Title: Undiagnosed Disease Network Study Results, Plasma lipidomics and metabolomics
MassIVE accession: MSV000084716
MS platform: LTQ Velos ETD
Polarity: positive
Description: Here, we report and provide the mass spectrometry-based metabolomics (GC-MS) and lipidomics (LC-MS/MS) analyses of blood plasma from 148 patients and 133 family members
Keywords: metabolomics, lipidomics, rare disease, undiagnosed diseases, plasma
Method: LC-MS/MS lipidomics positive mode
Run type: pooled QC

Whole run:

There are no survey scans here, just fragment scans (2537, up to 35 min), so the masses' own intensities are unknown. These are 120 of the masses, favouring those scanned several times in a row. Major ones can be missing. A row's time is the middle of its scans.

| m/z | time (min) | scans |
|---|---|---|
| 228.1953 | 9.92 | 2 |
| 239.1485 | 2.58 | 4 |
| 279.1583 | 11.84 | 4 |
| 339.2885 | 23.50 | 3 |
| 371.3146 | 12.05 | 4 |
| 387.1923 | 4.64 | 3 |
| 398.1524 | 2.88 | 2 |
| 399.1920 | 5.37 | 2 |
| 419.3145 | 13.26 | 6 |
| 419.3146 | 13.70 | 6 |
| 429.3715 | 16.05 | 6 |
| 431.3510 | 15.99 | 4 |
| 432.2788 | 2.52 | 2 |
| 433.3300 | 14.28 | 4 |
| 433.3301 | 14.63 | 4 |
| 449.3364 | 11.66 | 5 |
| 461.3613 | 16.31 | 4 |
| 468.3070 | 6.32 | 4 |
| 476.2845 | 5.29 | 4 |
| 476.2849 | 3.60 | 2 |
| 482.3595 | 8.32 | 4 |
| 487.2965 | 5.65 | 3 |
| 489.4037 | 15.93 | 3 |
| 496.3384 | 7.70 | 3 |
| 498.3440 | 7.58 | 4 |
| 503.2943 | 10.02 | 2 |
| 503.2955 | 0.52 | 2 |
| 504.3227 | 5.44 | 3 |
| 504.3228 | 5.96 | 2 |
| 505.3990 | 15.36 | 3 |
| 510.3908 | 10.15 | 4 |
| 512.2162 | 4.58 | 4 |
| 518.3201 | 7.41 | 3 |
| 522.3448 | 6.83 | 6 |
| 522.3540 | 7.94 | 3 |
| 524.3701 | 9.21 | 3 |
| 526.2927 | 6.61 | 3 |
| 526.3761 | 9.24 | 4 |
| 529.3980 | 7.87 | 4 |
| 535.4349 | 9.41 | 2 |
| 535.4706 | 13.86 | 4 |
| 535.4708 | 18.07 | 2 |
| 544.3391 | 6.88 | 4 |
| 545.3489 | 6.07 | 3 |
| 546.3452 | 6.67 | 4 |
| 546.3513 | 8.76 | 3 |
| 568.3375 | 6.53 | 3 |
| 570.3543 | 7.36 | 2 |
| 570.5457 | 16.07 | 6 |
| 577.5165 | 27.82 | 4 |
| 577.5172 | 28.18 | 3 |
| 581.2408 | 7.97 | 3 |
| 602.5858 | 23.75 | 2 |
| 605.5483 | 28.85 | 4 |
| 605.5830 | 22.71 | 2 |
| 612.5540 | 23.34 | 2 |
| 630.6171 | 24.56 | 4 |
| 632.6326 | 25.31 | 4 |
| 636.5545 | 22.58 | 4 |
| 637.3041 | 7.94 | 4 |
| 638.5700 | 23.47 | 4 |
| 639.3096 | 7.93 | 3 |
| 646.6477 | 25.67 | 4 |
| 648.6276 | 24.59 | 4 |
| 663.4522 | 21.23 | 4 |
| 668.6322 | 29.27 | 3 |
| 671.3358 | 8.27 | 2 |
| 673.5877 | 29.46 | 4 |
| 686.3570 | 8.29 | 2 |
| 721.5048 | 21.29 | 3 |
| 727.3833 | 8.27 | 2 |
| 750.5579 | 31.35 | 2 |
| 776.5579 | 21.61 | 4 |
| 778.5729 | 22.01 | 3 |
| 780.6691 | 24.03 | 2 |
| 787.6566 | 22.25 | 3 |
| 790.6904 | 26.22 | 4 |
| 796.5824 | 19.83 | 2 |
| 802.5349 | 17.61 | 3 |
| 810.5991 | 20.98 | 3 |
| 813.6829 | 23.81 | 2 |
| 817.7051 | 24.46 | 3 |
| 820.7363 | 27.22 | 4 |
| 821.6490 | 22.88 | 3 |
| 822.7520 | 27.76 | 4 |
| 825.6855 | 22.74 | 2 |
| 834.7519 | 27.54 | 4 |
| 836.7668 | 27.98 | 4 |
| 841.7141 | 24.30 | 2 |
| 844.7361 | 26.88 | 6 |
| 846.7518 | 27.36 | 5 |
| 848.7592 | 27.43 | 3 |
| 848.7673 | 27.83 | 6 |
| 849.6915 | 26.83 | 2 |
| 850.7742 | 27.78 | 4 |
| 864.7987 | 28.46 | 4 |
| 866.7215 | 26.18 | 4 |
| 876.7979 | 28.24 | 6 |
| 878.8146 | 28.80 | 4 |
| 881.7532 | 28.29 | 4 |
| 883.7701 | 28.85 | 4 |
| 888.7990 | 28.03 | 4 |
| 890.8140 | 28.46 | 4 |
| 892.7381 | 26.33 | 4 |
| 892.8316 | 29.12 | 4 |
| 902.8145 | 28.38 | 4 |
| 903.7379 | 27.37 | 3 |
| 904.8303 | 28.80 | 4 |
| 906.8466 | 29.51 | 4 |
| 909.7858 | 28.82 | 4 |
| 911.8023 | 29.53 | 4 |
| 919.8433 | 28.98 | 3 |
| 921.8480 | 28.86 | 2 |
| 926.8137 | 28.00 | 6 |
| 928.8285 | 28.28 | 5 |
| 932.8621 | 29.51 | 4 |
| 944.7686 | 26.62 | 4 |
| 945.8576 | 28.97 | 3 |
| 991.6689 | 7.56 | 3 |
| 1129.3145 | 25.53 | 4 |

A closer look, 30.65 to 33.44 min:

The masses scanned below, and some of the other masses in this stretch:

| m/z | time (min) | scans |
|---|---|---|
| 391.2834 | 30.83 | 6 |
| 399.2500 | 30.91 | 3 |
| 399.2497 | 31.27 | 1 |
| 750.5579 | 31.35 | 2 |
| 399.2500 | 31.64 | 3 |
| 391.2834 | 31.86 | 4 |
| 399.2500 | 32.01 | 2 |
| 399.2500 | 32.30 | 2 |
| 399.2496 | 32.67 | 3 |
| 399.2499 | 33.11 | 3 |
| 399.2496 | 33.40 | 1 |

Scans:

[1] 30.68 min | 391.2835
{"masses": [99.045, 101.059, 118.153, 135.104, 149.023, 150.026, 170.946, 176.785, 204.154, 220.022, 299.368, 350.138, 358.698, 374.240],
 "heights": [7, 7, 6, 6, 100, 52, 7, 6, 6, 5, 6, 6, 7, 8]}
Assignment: Composition C24H39O4+; not identified further. Likely class: Benzene and substituted derivatives.
Ranked candidates for C24H38O4 [M+H]+: Dioctyl Phthalate, CCCCCCCCOC(=O)c1ccccc1C(=O)OCCCCCCCC 6%; Di-n-2-propylpentylphthalate, CCCC(CCC)COC(=O)c1ccccc1C(=O)OCC(CCC)CCC 5%; Diisooctyl phthalate, CC(C)CCCCCOC(=O)c1ccccc1C(=O)OCCCCCC(C)C 5%; other 84%
Peaks: 101.059 C5H9O2+; 149.023 C8H5O3+

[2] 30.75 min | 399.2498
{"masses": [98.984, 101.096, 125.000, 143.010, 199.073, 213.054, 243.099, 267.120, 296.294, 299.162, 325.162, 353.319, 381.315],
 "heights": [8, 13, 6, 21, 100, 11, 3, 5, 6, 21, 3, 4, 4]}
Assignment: C18H39O7P, [M+H]+: Tri(butoxyethyl)phosphate or an isomer (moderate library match). CCCCOCCOP(=O)(OCCOCCCC)OCCOCCCC.
Peaks: 98.984 H4O4P+; 101.096 C6H13O+; 125.000 C2H6O4P+; 143.010 C2H8O5P+; 199.073 C6H16O5P+; 243.099 C8H20O6P+ (C10H20O lost); 299.162 C12H28O6P+ (C6H12O lost)

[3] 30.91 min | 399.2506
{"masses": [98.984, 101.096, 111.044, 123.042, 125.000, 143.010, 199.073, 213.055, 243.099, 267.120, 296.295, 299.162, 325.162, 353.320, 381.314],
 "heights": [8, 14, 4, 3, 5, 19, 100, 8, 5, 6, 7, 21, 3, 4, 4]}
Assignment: [M+H]+ of C18H39O7P. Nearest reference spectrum Tri(butoxyethyl)phosphate, O(CCCC)CCOP(=O)(OCCOCCCC)OCCOCCCC; the fit is partial, so an isomer is as likely.
Peaks: 98.984 H4O4P+; 101.096 C6H13O+; 125.000 C2H6O4P+; 143.010 C2H8O5P+; 199.073 C6H16O5P+; 243.099 C8H20O6P+ (C10H20O lost); 299.162 C12H28O6P+ (C6H12O lost)

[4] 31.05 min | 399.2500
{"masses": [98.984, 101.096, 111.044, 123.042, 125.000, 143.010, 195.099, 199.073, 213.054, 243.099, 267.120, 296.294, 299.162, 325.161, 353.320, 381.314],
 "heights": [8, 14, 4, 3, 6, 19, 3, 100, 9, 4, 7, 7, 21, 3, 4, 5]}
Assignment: Level 3: C18H39O7P | [M+H]+ | Tri(butoxyethyl)phosphate or isomer | CCCCOCCOP(=O)(OCCOCCCC)OCCOCCCC.
Peaks: 98.984 H4O4P+; 101.096 C6H13O+; 125.000 C2H6O4P+; 143.010 C2H8O5P+; 199.073 C6H16O5P+; 243.099 C8H20O6P+ (C10H20O lost); 299.162 C12H28O6P+ (C6H12O lost)

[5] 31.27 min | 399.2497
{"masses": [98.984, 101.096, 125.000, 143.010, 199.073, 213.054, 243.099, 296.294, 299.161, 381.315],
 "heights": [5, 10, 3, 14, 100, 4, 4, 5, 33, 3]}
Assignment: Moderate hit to Tri(butoxyethyl)phosphate, CCCCOCCOP(=O)(OCCOCCCC)OCCOCCCC; C18H39O7P as [M+H]+. The formula is firmer than the structure.
Peaks: 98.984 H4O4P+; 101.096 C6H13O+; 125.000 C2H6O4P+; 143.010 C2H8O5P+; 199.073 C6H16O5P+; 243.099 C8H20O6P+ (C10H20O lost); 299.161 C12H28O6P+ (C6H12O lost)

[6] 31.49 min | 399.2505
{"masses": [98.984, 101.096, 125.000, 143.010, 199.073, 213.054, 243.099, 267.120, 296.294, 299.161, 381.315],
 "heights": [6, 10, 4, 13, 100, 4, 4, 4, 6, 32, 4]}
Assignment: Level 3: C18H39O7P | [M+H]+ | Tri(butoxyethyl)phosphate or isomer | CCCCOCCOP(=O)(OCCOCCCC)OCCOCCCC.
Peaks: 98.984 H4O4P+; 101.096 C6H13O+; 125.000 C2H6O4P+; 143.010 C2H8O5P+; 199.073 C6H16O5P+; 243.099 C8H20O6P+ (C10H20O lost); 299.161 C12H28O6P+ (C6H12O lost)

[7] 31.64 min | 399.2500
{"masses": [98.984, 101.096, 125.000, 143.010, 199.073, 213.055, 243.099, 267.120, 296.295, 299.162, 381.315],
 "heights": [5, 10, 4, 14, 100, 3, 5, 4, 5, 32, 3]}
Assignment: Tentative: Tri(butoxyethyl)phosphate (C18H39O7P, [M+H]+), CCCCOCCOP(=O)(OCCOCCCC)OCCOCCCC, or a close isomer.
Peaks: 98.984 H4O4P+; 101.096 C6H13O+; 125.000 C2H6O4P+; 143.010 C2H8O5P+; 199.073 C6H16O5P+; 243.099 C8H20O6P+ (C10H20O lost); 299.162 C12H28O6P+ (C6H12O lost)

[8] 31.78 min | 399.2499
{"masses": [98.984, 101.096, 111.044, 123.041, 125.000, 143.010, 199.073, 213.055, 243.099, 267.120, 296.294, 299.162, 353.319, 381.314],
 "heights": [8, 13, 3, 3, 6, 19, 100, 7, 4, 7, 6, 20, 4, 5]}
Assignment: [M+H]+ of C18H39O7P. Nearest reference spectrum Tri(butoxyethyl)phosphate, O=P(OCCOCCCC)(OCCOCCCC)OCCOCCCC; the fit is partial, so an isomer is as likely.
Peaks: 98.984 H4O4P+; 101.096 C6H13O+; 125.000 C2H6O4P+; 143.010 C2H8O5P+; 199.073 C6H16O5P+; 243.099 C8H20O6P+ (C10H20O lost); 299.162 C12H28O6P+ (C6H12O lost)

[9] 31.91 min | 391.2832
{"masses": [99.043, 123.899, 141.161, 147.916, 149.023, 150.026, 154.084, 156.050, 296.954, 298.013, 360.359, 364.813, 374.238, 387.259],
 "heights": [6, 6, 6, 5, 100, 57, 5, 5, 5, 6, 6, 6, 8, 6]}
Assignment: Composition C24H39O4+; not identified further.
Ranked candidates for C24H38O4 [M+H]+: Dioctyl Phthalate, CCCCCCCCOC(=O)c1ccccc1C(=O)OCCCCCCCC 6%; Di-n-2-propylpentylphthalate, CCCC(CCC)COC(=O)c1ccccc1C(=O)OCC(CCC)CCC 5%; Diisooctyl phthalate, CC(C)CCCCCOC(=O)c1ccccc1C(=O)OCCCCCC(C)C 5%; other 84%
Peaks: 99.043 C5H7O2+; 149.023 C8H5O3+

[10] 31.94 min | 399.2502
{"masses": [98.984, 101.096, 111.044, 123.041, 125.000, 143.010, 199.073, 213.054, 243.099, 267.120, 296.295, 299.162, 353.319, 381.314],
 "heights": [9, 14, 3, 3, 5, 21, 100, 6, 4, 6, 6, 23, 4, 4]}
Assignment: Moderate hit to Tri(butoxyethyl)phosphate, CCCCOCCOP(=O)(OCCOCCCC)OCCOCCCC; C18H39O7P as [M+H]+. The formula is firmer than the structure.
Peaks: 98.984 H4O4P+; 101.096 C6H13O+; 125.000 C2H6O4P+; 143.010 C2H8O5P+; 199.073 C6H16O5P+; 243.099 C8H20O6P+ (C10H20O lost); 299.162 C12H28O6P+ (C6H12O lost)

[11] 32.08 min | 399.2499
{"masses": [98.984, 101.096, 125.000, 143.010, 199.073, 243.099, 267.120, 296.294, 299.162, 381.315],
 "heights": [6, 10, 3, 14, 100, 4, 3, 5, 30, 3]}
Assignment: C18H39O7P, [M+H]+: Tri(butoxyethyl)phosphate or an isomer (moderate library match). CCCCOCCOP(=O)(OCCOCCCC)OCCOCCCC.
Peaks: 98.984 H4O4P+; 101.096 C6H13O+; 125.000 C2H6O4P+; 143.010 C2H8O5P+; 199.073 C6H16O5P+; 243.099 C8H20O6P+ (C10H20O lost); 299.162 C12H28O6P+ (C6H12O lost)

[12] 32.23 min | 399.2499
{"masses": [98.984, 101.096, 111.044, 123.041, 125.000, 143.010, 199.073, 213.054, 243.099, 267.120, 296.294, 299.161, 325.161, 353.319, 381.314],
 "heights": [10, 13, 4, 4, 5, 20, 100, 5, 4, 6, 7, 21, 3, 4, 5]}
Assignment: Level 3: C18H39O7P | [M+H]+ | Tri(butoxyethyl)phosphate or isomer | CCCCOCCOP(=O)(OCCOCCCC)OCCOCCCC.
Peaks: 98.984 H4O4P+; 101.096 C6H13O+; 125.000 C2H6O4P+; 143.010 C2H8O5P+; 199.073 C6H16O5P+; 243.099 C8H20O6P+ (C10H20O lost); 299.161 C12H28O6P+ (C6H12O lost)

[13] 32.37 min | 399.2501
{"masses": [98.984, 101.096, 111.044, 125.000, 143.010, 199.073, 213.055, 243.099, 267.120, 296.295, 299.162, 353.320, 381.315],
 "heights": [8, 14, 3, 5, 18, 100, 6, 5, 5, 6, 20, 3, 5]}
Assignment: C18H39O7P, [M+H]+: Tri(butoxyethyl)phosphate or an isomer (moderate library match). C(COCCCC)OP(=O)(OCCOCCCC)OCCOCCCC.
Peaks: 98.984 H4O4P+; 101.096 C6H13O+; 125.000 C2H6O4P+; 143.010 C2H8O5P+; 199.073 C6H16O5P+; 243.099 C8H20O6P+ (C10H20O lost); 299.162 C12H28O6P+ (C6H12O lost)

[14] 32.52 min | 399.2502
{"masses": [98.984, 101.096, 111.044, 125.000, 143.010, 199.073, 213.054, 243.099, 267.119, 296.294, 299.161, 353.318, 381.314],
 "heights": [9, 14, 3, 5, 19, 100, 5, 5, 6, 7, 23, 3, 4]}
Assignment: Formula C18H39O7P, ion [M+H]+. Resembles Tri(butoxyethyl)phosphate (C(CC)COCCOP(=O)(OCCOCCCC)OCCOCCCC) but not peak for peak; possibly an isomer.
Peaks: 98.984 H4O4P+; 101.096 C6H13O+; 125.000 C2H6O4P+; 143.010 C2H8O5P+; 199.073 C6H16O5P+; 243.099 C8H20O6P+ (C10H20O lost); 299.161 C12H28O6P+ (C6H12O lost)

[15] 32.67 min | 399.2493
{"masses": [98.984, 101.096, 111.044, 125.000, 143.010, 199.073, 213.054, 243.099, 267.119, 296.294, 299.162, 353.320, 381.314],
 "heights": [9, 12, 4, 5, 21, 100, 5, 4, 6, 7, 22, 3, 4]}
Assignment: Formula C18H39O7P, ion [M+H]+. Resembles Tri(butoxyethyl)phosphate (O(CCCC)CCOP(=O)(OCCOCCCC)OCCOCCCC) but not peak for peak; possibly an isomer.
Peaks: 98.984 H4O4P+; 101.096 C6H13O+; 125.000 C2H6O4P+; 143.010 C2H8O5P+; 199.073 C6H16O5P+; 243.099 C8H20O6P+ (C10H20O lost); 299.162 C12H28O6P+ (C6H12O lost)

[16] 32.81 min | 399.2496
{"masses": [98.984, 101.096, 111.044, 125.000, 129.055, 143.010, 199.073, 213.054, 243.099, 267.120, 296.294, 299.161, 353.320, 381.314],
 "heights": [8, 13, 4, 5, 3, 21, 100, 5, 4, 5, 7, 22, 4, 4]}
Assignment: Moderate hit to Tri(butoxyethyl)phosphate, CCCCOCCOP(=O)(OCCOCCCC)OCCOCCCC; C18H39O7P as [M+H]+. The formula is firmer than the structure.
Peaks: 98.984 H4O4P+; 101.096 C6H13O+; 125.000 C2H6O4P+; 143.010 C2H8O5P+; 199.073 C6H16O5P+; 243.099 C8H20O6P+ (C10H20O lost); 299.161 C12H28O6P+ (C6H12O lost)

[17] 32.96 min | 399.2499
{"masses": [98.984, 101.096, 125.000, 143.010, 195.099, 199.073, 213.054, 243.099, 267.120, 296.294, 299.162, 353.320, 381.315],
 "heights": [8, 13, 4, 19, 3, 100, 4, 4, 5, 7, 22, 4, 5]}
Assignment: Tentative: Tri(butoxyethyl)phosphate (C18H39O7P, [M+H]+), CCCCOCCOP(=O)(OCCOCCCC)OCCOCCCC, or a close isomer.
Peaks: 98.984 H4O4P+; 101.096 C6H13O+; 125.000 C2H6O4P+; 143.010 C2H8O5P+; 199.073 C6H16O5P+; 243.099 C8H20O6P+ (C10H20O lost); 299.162 C12H28O6P+ (C6H12O lost)

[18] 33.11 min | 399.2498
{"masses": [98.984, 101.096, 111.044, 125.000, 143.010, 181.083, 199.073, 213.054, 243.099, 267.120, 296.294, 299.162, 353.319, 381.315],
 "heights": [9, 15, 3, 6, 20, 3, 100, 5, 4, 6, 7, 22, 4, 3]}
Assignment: Tentative: Tri(butoxyethyl)phosphate (C18H39O7P, [M+H]+), CCCCOCCOP(=O)(OCCOCCCC)OCCOCCCC, or a close isomer.
Peaks: 98.984 H4O4P+; 101.096 C6H13O+; 125.000 C2H6O4P+; 143.010 C2H8O5P+; 199.073 C6H16O5P+; 243.099 C8H20O6P+ (C10H20O lost); 299.162 C12H28O6P+ (C6H12O lost)

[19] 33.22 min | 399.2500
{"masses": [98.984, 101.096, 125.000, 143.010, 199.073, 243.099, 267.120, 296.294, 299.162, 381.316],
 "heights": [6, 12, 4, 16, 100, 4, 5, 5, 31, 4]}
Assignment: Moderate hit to Tri(butoxyethyl)phosphate, CCCCOCCOP(=O)(OCCOCCCC)OCCOCCCC; C18H39O7P as [M+H]+. The formula is firmer than the structure.
Peaks: 98.984 H4O4P+; 101.096 C6H13O+; 125.000 C2H6O4P+; 143.010 C2H8O5P+; 199.073 C6H16O5P+; 243.099 C8H20O6P+ (C10H20O lost); 299.162 C12H28O6P+ (C6H12O lost)

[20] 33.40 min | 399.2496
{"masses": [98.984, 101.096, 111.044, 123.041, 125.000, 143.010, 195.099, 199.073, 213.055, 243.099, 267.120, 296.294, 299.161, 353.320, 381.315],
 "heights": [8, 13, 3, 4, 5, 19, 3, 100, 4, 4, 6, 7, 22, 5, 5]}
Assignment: Formula C18H39O7P, ion [M+H]+. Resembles Tri(butoxyethyl)phosphate (CCCCOCCOP(=O)(OCCOCCCC)OCCOCCCC) but not peak for peak; possibly an isomer.
Peaks: 98.984 H4O4P+; 101.096 C6H13O+; 125.000 C2H6O4P+; 143.010 C2H8O5P+; 199.073 C6H16O5P+; 243.099 C8H20O6P+ (C10H20O lost); 299.161 C12H28O6P+ (C6H12O lost)

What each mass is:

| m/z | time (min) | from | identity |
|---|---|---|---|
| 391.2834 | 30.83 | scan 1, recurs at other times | C24H39O4+ (perhaps background, or a peak's tail) |
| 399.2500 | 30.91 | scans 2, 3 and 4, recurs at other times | tentatively Tri(butoxyethyl)phosphate or an isomer, C18H39O7P [M+H]+, usually a lab contaminant (perhaps background, or a peak's tail) |
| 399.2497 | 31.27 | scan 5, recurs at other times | tentatively Tri(butoxyethyl)phosphate or an isomer, C18H39O7P [M+H]+, usually a lab contaminant (perhaps background, or a peak's tail) |
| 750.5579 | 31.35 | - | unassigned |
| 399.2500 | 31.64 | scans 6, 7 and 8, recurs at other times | tentatively Tri(butoxyethyl)phosphate or an isomer, C18H39O7P [M+H]+, usually a lab contaminant (perhaps background, or a peak's tail) |
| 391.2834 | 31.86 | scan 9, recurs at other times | C24H39O4+ (perhaps background, or a peak's tail) |
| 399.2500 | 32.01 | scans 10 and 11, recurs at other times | tentatively Tri(butoxyethyl)phosphate or an isomer, C18H39O7P [M+H]+, usually a lab contaminant (perhaps background, or a peak's tail) |
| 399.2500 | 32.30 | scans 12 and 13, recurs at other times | tentatively Tri(butoxyethyl)phosphate or an isomer, C18H39O7P [M+H]+, usually a lab contaminant (perhaps background, or a peak's tail) |
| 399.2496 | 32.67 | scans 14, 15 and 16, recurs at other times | tentatively Tri(butoxyethyl)phosphate or an isomer, C18H39O7P [M+H]+, usually a lab contaminant (perhaps background, or a peak's tail) |
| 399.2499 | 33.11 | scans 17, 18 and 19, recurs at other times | tentatively Tri(butoxyethyl)phosphate or an isomer, C18H39O7P [M+H]+, usually a lab contaminant (perhaps background, or a peak's tail) |
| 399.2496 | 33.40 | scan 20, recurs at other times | tentatively Tri(butoxyethyl)phosphate or an isomer, C18H39O7P [M+H]+, usually a lab contaminant (perhaps background, or a peak's tail) |